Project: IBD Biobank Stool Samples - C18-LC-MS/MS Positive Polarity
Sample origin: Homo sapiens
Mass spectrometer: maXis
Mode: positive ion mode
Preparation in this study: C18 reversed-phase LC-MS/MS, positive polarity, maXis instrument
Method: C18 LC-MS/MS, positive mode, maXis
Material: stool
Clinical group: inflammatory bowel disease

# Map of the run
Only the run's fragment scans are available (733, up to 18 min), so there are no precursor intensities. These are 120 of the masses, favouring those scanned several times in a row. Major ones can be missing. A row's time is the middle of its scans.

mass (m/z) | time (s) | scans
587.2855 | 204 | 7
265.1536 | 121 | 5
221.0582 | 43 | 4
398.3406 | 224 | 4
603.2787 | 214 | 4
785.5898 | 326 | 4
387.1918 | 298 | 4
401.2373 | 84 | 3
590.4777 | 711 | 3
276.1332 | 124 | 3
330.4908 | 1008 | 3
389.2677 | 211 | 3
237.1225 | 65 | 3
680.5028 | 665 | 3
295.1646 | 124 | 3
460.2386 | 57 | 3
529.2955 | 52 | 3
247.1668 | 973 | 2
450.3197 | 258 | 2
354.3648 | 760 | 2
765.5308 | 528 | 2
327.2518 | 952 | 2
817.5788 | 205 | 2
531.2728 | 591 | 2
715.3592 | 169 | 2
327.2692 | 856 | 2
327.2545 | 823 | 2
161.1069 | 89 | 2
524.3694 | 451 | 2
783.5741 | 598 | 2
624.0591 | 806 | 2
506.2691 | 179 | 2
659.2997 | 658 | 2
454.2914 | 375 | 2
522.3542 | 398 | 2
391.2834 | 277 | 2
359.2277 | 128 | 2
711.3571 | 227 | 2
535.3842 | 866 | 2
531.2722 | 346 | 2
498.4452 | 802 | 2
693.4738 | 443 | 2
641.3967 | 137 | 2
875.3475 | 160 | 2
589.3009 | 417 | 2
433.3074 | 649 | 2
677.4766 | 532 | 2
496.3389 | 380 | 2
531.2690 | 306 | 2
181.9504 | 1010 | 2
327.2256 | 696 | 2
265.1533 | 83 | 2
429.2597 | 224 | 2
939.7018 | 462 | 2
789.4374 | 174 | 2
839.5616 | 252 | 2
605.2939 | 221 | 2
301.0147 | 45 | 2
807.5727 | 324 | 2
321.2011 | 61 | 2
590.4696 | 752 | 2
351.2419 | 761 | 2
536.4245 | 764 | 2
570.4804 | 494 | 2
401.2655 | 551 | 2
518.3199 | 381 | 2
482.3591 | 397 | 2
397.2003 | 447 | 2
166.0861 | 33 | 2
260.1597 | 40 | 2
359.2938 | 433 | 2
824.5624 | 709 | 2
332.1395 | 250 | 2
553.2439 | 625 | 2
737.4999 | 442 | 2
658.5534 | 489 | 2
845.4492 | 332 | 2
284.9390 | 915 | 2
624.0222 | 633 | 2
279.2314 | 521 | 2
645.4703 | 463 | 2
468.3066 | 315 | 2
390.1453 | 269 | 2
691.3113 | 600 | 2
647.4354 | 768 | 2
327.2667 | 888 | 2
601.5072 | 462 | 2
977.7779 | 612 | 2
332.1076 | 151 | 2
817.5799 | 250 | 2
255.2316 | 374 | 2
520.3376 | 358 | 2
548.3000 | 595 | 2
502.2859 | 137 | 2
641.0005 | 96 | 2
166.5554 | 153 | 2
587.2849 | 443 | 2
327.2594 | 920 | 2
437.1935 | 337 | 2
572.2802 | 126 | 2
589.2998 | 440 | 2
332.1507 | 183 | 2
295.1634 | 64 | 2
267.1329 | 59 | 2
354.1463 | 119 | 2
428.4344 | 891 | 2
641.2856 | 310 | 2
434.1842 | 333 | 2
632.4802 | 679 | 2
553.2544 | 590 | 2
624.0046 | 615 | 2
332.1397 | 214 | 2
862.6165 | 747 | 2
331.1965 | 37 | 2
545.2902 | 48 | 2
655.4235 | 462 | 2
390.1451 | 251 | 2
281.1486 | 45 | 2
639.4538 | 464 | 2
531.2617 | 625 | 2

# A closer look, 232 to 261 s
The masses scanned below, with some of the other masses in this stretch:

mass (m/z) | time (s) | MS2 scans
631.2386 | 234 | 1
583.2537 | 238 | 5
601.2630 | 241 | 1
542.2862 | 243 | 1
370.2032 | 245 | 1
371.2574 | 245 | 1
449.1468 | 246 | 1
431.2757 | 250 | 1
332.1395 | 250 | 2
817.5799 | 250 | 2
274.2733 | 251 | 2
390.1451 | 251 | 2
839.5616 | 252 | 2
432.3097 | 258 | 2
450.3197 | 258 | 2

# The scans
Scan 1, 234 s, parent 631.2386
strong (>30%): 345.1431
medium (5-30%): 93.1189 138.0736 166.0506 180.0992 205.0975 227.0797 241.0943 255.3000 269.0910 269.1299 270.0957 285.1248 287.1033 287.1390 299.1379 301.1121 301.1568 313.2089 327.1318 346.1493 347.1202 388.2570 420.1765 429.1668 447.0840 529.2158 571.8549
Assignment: Best ion formula, uncertain: C33H35N4O9+. Estimated probability 0.54.
Peak assignments: 205.0975 = C11H13N2O2+; 227.0797 = C13H11N2O2+; 241.0943 = C11H15NO5+•; 269.0910 = C15H13N2O3+; 269.1299 = C21H17+; 270.0957 = C12H16NO6+; 287.1390 = C16H19N2O3+; 299.1379 = C17H19N2O3+; 301.1121 = C11H17N4O6+; 301.1568 = C22H21O+; 327.1318 = C18H19N2O4+; 345.1431 = C18H21N2O5+; 429.1668 = C27H25O5+

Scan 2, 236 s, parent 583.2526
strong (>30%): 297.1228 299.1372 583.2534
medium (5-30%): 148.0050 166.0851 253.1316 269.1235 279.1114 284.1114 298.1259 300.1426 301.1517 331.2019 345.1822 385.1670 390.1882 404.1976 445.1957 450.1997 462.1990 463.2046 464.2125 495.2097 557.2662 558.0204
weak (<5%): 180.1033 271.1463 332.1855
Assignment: Best ion formula, uncertain: C33H35N4O6+. Estimated probability 0.54.
Peak assignments: 166.0851 = C9H12NO2+; 253.1316 = C16H17N2O+; 269.1235 = C11H17N4O4+; 271.1463 = C21H19+; 279.1114 = C17H15N2O2+; 284.1114 = C13H18NO6+; 297.1228 = C17H17N2O3+; 299.1372 = C17H19N2O3+; 331.2019 = C19H27N2O3+; 332.1855 = C19H26NO4+; 385.1670 = C28H21N2+; 450.1997 = C25H28N3O5+; 462.1990 = C26H28N3O5+; 583.2534 = C33H35N4O6+ (precursor)

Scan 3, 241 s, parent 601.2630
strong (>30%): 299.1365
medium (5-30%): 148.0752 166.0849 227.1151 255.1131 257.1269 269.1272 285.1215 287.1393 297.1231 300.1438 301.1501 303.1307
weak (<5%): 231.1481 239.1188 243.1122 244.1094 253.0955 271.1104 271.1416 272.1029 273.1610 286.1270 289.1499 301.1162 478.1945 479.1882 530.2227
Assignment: C33H37N4O7+; most likely C33H36N4O7 as [M+H]+. No structure assigned. Estimated probability 0.87. Likely class: Tetrapyrroles and derivatives.
Peak assignments: 148.0752 = C9H10NO+; 166.0849 = C9H12NO2+; 243.1122 = C14H15N2O2+; 255.1131 = C15H15N2O2+; 257.1269 = C15H17N2O2+; 269.1272 = C16H17N2O2+; 271.1416 = C16H19N2O2+; 285.1215 = C16H17N2O3+; 287.1393 = C16H19N2O3+; 289.1499 = C11H21N4O5+; 297.1231 = C17H17N2O3+; 299.1365 = C17H19N2O3+; 300.1438 = C14H22NO6+; 301.1162 = C16H17N2O4+; 301.1501 = C12H21N4O5+; 303.1307 = C13H21NO7+•

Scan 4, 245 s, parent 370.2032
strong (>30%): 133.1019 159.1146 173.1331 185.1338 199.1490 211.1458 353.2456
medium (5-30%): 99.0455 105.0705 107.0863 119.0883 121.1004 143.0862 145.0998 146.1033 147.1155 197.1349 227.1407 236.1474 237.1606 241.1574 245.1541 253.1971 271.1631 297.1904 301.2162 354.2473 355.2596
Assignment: Fragments with one fitting formula: 147.1155 C11H15+, 145.0998 C11H13+, 121.1004 C9H13+.

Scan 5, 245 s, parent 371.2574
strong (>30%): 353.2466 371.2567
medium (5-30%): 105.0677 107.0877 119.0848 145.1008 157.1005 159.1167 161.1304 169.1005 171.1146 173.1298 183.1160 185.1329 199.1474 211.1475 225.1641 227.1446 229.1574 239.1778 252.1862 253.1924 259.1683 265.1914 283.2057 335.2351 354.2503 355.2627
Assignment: Composition C24H35O3+; not identified further. Estimated probability 1.00. Likely class: Steroids and steroid derivatives.
Peak assignments: 119.0848 = C9H11+; 145.1008 = C11H13+; 157.1005 = C12H13+; 159.1167 = C12H15+; 169.1005 = C13H13+; 183.1160 = C14H15+; 199.1474 = C15H19+; 211.1475 = C16H19+; 225.1641 = C17H21+; 229.1574 = C16H21O+; 239.1778 = C18H23+; 252.1862 = C19H24+•; 259.1683 = C17H23O2+; 283.2057 = C20H27O+ (C4H8O2 lost); 335.2351 = C24H31O+ (2 H2O lost); 353.2466 = C24H33O2+ (H2O lost); 371.2567 = C24H35O3+ (precursor)

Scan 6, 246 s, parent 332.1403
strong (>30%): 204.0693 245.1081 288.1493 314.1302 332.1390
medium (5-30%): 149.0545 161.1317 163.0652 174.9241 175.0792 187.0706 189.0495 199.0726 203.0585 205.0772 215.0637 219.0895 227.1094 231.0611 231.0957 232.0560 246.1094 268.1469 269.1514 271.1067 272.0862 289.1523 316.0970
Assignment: C17H19FN3O3+; most likely C17H18FN3O3 as [M+H]+. No structure assigned. Estimated probability 1.00. Likely class: Quinolines and derivatives.
Peak assignments: 161.1317 = C12H17+; 163.0652 = C9H8FN2+; 175.0792 = C11H10FN+•; 199.0726 = C11H9N3O+•; 204.0693 = C11H9FN2O+•; 205.0772 = C11H10FN2O+; 219.0895 = C15H11N2+; 227.1094 = C15H14FN+•; 245.1081 = C14H14FN2O+ (C3H5NO2 lost); 269.1514 = C16H19N3O+•; 271.1067 = C15H15N2O3+ (C2H4FN lost); 288.1493 = C16H19FN3O+ (CO2 lost); 314.1302 = C17H17FN3O2+ (H2O lost); 332.1390 = C17H19FN3O3+ (precursor)

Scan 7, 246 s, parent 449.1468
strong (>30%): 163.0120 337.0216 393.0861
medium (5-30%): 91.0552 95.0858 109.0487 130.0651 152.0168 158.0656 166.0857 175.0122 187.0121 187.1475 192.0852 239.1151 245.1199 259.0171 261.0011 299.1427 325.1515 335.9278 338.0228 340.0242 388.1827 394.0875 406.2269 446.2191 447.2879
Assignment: Fragments with one fitting formula: 130.0651 C9H8N+, 109.0487 C3H9O4+, 95.0858 C7H11+.

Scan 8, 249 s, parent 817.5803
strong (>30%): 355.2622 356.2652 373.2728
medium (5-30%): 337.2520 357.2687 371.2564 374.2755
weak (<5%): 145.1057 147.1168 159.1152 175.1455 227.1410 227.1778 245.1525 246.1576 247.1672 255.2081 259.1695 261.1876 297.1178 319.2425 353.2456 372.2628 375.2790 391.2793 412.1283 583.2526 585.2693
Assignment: Composition C48H81O10+; not identified further. Estimated probability 1.00. Likely class: Steroids and steroid derivatives.
Peak assignments: 337.2520 = C24H33O+; 355.2622 = C24H35O2+; 371.2564 = C24H35O3+; 373.2728 = C24H37O3+

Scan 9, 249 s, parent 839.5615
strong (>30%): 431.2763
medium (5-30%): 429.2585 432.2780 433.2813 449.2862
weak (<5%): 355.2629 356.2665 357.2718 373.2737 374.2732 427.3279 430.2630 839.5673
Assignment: Composition C48H80NaO10+; not identified further. Estimated probability 1.00. Likely class: Steroids and steroid derivatives.

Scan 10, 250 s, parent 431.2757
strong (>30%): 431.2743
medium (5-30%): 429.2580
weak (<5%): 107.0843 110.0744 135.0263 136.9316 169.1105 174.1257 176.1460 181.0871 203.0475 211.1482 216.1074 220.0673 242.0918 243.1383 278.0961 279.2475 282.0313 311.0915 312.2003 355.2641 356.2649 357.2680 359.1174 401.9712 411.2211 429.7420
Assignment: Best ion formula, uncertain: C24H40NaO5+.

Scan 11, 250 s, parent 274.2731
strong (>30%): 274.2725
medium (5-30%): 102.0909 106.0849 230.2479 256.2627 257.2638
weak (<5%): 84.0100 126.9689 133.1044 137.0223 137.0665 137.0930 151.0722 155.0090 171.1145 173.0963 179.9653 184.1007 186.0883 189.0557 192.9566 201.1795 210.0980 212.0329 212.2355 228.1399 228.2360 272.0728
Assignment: Composition C16H36NO2+; not identified further.

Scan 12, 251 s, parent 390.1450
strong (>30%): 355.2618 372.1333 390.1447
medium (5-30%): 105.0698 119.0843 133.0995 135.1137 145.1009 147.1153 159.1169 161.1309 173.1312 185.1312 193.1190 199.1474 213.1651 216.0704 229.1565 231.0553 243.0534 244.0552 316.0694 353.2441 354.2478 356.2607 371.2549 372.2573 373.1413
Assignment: Losses from the precursor: H2O to 372.1333. Fragments with one fitting formula: 173.1312 C13H17+, 159.1169 C12H15+, 147.1153 C11H15+, 145.1009 C11H13+, 119.0843 C9H11+, 105.0698 C8H9+.

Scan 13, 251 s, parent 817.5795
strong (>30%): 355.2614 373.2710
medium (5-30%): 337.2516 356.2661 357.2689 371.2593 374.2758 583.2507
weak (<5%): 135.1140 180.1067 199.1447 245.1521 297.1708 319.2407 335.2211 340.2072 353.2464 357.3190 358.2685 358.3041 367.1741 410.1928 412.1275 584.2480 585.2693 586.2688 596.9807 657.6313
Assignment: Composition C48H81O10+; not identified further. Estimated probability 1.00. Likely class: Steroids and steroid derivatives.
Peak assignments: 337.2516 = C24H33O+; 355.2614 = C24H35O2+; 373.2710 = C24H37O3+

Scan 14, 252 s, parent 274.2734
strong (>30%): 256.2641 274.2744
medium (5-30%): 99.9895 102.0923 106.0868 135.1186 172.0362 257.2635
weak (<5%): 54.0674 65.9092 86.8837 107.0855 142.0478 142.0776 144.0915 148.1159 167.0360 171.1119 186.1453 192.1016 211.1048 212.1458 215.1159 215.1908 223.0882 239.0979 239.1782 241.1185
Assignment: Best ion formula, uncertain: C16H36NO2+.

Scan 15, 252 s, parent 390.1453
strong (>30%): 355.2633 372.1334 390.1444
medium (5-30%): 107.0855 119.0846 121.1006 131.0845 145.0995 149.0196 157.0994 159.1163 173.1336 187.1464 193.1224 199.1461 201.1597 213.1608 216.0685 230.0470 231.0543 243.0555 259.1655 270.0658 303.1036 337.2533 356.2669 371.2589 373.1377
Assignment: Best ion formula, uncertain: C19H21FN3O5+. Estimated probability 0.52.
Peak assignments: 119.0846 = C9H11+; 121.1006 = C9H13+; 131.0845 = C10H11+; 149.0196 = C3H5N2O5+; 159.1163 = C12H15+; 187.1464 = C14H19+; 231.0543 = C12H8FN2O2+; 372.1334 = C19H19FN3O4+ (H2O lost); 390.1444 = C19H21FN3O5+ (precursor)

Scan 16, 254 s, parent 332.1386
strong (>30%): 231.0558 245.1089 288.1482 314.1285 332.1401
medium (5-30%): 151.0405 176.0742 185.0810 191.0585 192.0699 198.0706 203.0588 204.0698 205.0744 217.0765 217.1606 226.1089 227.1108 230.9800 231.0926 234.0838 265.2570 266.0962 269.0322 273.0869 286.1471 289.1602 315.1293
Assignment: C17H19FN3O3+; most likely C17H18FN3O3 as [M+H]+. No structure assigned. Estimated probability 1.00. Likely class: Quinolines and derivatives.
Peak assignments: 176.0742 = C10H9FN2+•; 198.0706 = C13H9FN+; 205.0744 = C14H9N2+; 231.0558 = C12H8FN2O2+; 231.0926 = C13H12FN2O+; 245.1089 = C14H14FN2O+ (C3H5NO2 lost); 288.1482 = C16H19FN3O+ (CO2 lost); 314.1285 = C17H17FN3O2+ (H2O lost); 332.1401 = C17H19FN3O3+ (precursor)

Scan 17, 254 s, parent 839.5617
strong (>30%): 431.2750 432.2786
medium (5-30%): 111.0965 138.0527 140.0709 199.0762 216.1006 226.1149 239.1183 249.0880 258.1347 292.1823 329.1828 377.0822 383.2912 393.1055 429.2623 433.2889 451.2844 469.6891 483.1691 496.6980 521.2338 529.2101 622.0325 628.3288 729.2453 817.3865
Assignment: Best ion formula, uncertain: C48H80NaO10+. Estimated probability 0.80.
Peak assignments: 249.0880 = C15H14NaO2+; 377.0822 = C16H18NaO9+; 429.2623 = C26H37O5+; 451.2844 = C29H39O4+

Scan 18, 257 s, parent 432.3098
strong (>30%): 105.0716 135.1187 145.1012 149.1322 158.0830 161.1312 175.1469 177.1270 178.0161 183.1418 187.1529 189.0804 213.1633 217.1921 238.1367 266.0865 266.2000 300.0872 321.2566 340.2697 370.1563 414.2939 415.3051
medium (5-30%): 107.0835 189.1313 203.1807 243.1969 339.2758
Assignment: Composition C26H42NO4+; not identified further.

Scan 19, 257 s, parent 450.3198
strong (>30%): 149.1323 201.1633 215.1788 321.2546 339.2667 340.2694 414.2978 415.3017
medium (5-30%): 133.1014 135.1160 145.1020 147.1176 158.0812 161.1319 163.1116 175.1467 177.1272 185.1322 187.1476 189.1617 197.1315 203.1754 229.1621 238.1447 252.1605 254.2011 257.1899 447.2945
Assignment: Level 3: C26H43NO5 | [M+H]+ | Glycoursodeoxycholic acid or isomer | CC(CCC(=O)NCC(=O)O)C1CCC2C3C(O)CC4CC(O)CCC4(C)C3CCC12C The spectrum does not separate it from glycodeoxycholic acid (CC(CCC(=O)NCC(=O)O)C1CCC2C3CCC4CC(O)CCC4(C)C3CC(O)C12C). Belongs to Lipids and lipid-like molecules > Steroids and steroid derivatives.
Peak assignments: 133.1014 = C10H13+; 135.1160 = C10H15+; 149.1323 = C11H17+; 158.0812 = C7H12NO3+; 161.1319 = C12H17+; 163.1116 = C11H15O+; 175.1467 = C13H19+; 177.1272 = C12H17O+; 185.1322 = C14H17+; 187.1476 = C14H19+; 197.1315 = C15H17+; 201.1633 = C15H21+; 215.1788 = C16H23+; 257.1899 = C18H25O+; 321.2546 = C24H33+; 339.2667 = C24H35O+; 414.2978 = C26H40NO3+ (2 H2O lost)

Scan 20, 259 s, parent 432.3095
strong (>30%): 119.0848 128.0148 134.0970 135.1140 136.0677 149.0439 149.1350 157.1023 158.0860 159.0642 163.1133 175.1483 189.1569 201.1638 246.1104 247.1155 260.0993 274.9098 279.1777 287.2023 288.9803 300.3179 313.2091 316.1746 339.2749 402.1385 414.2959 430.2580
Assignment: Best ion formula, uncertain: C26H42NO4+.

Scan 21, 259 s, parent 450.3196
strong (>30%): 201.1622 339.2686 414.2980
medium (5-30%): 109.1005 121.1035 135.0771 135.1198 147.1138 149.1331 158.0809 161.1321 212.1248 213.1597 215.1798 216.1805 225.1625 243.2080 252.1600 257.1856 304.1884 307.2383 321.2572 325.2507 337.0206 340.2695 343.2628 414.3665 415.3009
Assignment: [M+H]+ of C26H43NO5; best candidate, uncertain: glycodeoxycholic acid, CC(CCC(=O)NCC(=O)O)C1CCC2C3CCC4CC(O)CCC4(C)C3CC(O)C12C. Estimated probability 0.58. Likely class: Steroids and steroid derivatives.
Peak assignments: 109.1005 = C8H13+; 158.0809 = C7H12NO3+; 161.1321 = C12H17+; 201.1622 = C15H21+; 215.1798 = C16H23+; 225.1625 = C17H21+; 252.1600 = C14H22NO3+; 304.1884 = C18H26NO3+; 321.2572 = C24H33+; 325.2507 = C23H33O+; 339.2686 = C24H35O+; 343.2628 = C23H35O2+; 414.2980 = C26H40NO3+ (2 H2O lost)
Possible structures for C26H43NO5 [M+H]+ (probability): glycodeoxycholic acid, CC(CCC(=O)NCC(=O)O)C1CCC2C3CCC4CC(O)CCC4(C)C3CC(O)C12C 58%; something else 42%

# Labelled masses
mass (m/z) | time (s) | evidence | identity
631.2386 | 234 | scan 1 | tentatively C33H35N4O9+
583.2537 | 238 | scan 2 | tentatively C33H35N4O6+
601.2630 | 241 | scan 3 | probably C33H36N4O7 [M+H]+
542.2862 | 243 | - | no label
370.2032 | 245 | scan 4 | no label
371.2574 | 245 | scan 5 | C24H35O3+
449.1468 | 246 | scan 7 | no label
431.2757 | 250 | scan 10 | tentatively C24H40NaO5+
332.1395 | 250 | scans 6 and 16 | probably C17H18FN3O3 [M+H]+
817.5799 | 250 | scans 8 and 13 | C48H81O10+
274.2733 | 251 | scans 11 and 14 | probably C16H36NO2+
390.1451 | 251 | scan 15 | tentatively C19H21FN3O5+
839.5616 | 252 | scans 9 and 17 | C48H80NaO10+
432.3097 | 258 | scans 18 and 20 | probably C26H42NO4+
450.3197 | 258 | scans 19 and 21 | tentatively Glycoursodeoxycholic acid or an isomer, C26H43NO5 [M+H]+